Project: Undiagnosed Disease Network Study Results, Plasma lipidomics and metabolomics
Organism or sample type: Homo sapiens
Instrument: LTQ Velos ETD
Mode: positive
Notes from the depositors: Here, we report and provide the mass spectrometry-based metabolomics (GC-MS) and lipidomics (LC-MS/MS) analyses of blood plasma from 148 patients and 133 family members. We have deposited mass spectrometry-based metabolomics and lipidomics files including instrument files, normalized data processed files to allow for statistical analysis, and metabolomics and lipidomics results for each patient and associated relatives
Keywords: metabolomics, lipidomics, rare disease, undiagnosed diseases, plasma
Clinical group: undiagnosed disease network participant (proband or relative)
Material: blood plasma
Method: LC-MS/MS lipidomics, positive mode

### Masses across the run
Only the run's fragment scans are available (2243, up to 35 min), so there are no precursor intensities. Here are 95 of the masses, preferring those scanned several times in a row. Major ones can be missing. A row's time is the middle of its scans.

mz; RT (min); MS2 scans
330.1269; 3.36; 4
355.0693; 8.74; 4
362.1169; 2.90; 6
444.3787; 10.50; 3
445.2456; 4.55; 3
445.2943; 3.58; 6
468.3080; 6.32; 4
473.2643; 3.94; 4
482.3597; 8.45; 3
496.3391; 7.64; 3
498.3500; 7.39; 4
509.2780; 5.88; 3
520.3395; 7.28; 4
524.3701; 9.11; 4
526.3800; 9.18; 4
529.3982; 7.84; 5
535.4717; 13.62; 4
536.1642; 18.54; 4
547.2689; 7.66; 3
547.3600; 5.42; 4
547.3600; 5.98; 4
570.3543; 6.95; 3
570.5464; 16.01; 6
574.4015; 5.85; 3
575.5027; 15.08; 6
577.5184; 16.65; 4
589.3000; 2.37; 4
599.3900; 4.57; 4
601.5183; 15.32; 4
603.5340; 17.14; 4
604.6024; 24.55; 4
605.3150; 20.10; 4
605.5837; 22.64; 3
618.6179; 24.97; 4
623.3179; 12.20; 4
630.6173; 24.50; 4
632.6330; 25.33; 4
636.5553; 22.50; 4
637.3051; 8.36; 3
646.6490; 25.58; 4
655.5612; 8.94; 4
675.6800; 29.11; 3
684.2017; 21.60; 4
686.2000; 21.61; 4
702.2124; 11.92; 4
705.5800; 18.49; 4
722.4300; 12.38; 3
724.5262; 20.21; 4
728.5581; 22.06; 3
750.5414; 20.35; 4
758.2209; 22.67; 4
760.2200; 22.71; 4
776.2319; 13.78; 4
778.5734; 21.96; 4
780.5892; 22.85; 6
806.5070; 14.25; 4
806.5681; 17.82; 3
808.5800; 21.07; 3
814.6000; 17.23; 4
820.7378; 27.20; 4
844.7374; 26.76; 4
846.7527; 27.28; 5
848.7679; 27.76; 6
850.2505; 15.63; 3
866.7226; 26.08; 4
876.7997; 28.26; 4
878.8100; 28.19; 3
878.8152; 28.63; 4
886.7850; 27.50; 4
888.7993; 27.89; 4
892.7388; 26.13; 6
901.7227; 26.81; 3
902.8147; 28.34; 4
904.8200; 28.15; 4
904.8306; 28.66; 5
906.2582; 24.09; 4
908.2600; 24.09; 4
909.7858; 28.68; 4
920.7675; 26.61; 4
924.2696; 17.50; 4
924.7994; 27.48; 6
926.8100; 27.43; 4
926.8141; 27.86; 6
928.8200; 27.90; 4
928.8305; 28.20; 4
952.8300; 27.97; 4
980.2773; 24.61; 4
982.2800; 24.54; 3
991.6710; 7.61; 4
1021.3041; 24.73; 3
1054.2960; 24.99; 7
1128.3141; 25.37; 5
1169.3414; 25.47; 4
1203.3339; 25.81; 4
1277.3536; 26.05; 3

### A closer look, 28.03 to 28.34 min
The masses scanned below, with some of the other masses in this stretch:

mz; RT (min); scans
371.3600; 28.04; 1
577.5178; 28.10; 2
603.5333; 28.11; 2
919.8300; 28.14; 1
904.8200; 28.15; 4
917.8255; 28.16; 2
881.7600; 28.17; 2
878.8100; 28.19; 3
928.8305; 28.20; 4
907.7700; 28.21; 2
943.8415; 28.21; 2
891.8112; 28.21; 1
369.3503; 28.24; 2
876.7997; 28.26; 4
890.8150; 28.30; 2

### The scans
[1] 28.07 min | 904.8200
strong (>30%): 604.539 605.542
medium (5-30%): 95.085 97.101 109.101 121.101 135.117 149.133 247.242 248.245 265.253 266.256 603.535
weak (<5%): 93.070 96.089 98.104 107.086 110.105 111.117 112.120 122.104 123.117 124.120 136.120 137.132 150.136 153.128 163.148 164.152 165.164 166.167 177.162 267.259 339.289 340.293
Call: Ion formula probably C57H108NO6+. What was isolated is the M+2 isotope of that ion.

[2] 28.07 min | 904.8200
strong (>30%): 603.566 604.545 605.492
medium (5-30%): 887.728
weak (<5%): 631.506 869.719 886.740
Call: Ion formula probably C57H108NO6+. What was isolated is the M+2 isotope of that ion.

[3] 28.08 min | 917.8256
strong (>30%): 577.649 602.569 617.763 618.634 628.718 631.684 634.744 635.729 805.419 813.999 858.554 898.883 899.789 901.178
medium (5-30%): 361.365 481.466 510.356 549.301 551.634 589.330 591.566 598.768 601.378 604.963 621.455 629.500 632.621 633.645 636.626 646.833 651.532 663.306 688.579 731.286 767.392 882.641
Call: Ion formula probably C57H109N2O6+. A better scan would help confirm this.

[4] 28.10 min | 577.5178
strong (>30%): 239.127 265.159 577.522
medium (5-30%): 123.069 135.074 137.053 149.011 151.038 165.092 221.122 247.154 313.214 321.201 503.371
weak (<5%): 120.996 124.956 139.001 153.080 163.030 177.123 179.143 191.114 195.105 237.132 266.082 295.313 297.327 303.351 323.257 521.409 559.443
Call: The ion is C37H69O4+. A better scan would help confirm this.

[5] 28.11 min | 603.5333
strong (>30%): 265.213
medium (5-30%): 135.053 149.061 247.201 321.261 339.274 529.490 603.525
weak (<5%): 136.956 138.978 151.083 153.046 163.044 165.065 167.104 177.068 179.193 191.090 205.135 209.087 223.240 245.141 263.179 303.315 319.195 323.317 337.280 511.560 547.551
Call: The ion is C39H71O4+. A better scan would help confirm this. Some main peaks are unassigned, so the spectrum may be mixed.

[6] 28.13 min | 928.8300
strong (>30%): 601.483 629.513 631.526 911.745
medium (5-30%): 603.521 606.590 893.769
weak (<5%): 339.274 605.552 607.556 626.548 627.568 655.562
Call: The ion is C59H110NO6+. A better scan would help confirm this.
Peak formulas, by exact mass: 601.483 = C38H65O5+; 603.521 = C38H69NO4+•; 629.513 = C40H69O5+

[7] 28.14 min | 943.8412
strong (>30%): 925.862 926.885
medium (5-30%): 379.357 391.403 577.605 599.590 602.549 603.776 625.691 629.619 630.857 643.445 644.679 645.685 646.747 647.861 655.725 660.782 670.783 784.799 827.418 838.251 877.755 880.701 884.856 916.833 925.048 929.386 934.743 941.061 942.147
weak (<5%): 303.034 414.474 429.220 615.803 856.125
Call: Ion formula probably C59H111N2O6+. Another ion of the same compound would help confirm this. Some main peaks are unassigned, so the spectrum may be mixed.

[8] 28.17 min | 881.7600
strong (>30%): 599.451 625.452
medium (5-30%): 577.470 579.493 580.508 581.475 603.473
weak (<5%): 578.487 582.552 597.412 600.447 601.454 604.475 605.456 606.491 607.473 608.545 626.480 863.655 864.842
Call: The ion is C55H102NaO6+. A better scan would help confirm this. Some main peaks are unassigned, so the spectrum may be mixed.

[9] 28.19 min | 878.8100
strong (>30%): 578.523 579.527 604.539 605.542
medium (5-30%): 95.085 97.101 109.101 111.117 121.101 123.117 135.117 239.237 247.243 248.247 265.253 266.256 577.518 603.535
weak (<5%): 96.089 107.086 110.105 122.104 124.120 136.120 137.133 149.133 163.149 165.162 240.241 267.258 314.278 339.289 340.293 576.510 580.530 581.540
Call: Ion formula probably C55H106NO6+. What was isolated is the M+2 isotope of that ion.

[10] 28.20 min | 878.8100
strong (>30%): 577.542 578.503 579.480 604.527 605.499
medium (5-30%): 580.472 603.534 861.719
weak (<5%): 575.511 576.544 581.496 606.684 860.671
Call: Ion formula probably C55H106NO6+. What was isolated is the M+2 isotope of that ion.

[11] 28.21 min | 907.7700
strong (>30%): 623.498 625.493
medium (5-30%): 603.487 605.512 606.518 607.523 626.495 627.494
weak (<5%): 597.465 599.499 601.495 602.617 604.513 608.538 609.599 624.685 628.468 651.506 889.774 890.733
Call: Ion formula probably C57H104NaO6+.

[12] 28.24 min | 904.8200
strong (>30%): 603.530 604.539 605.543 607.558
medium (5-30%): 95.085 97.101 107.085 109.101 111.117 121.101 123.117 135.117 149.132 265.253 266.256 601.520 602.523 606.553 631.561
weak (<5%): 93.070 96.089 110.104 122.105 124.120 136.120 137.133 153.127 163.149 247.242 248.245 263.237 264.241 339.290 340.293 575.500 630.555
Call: The ion is C57H108NO6+. What was isolated is the M+2 isotope of that ion.

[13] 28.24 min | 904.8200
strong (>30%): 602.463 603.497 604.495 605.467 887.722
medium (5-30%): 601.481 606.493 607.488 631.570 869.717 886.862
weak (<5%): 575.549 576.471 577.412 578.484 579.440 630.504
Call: Ion formula probably C57H108NO6+. What was isolated is the M+2 isotope of that ion.

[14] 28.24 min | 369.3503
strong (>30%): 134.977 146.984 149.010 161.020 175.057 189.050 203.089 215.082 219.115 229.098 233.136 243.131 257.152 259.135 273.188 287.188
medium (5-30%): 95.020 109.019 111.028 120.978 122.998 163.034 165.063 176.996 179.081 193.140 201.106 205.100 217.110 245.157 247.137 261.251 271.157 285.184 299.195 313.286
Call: The ion is C27H45+. A better scan would help confirm this. Some main peaks are unassigned, so the spectrum may be mixed.

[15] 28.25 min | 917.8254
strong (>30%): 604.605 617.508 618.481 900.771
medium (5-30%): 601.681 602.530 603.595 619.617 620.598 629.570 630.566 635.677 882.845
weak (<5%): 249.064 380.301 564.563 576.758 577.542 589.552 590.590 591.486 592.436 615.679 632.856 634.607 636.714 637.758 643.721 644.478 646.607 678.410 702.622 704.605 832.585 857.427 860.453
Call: Ion formula probably C57H109N2O6+. Another ion of the same compound would help confirm this.

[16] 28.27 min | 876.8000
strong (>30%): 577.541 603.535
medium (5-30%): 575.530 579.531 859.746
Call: Ion formula probably C55H106NO6+. A better scan would help confirm this.
Peak formulas, by exact mass: 603.535 = C39H71O4+

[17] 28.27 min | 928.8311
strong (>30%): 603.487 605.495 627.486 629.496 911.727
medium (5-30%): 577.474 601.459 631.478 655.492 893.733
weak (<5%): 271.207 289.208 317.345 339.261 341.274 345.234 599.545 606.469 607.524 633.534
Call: Ion formula probably C59H110NO6+. Some main peaks are unassigned, so the spectrum may be mixed.

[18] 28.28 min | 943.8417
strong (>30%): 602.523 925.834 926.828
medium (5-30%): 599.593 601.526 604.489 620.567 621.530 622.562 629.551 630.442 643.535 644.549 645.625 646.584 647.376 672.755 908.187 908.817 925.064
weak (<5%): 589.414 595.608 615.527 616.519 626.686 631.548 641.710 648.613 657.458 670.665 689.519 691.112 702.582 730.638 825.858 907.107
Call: Ion formula probably C59H111N2O6+. Another ion of the same compound would help confirm this.
Peak formulas, by exact mass: 629.551 = C41H73O4+; 644.549 = C40H72N2O4+•; 925.834 = C59H109N2O5+ loss of H2O

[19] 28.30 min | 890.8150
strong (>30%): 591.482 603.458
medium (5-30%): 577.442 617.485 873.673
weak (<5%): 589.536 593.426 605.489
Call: Ion formula probably C56H108NO6+. A better scan would help confirm this.

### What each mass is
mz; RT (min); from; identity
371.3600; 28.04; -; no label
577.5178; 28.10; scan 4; probably C37H69O4+
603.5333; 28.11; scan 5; probably C39H71O4+ (the spectrum may be mixed)
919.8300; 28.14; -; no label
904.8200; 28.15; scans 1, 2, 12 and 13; perhaps an isotope peak of C57H108NO6+
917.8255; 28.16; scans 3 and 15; tentatively C57H109N2O6+
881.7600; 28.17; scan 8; probably C55H102NaO6+ (the spectrum may be mixed)
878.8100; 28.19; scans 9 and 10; perhaps an isotope peak of C55H106NO6+
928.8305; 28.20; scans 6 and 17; probably C59H110NO6+
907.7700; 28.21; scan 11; tentatively C57H104NaO6+
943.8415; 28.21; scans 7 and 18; tentatively C59H111N2O6+ (the spectrum may be mixed)
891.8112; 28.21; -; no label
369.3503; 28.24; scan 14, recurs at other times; probably C27H45+ (the spectrum may be mixed) (perhaps background, or a peak's tail)
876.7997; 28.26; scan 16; tentatively C55H106NO6+
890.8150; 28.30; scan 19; tentatively C56H108NO6+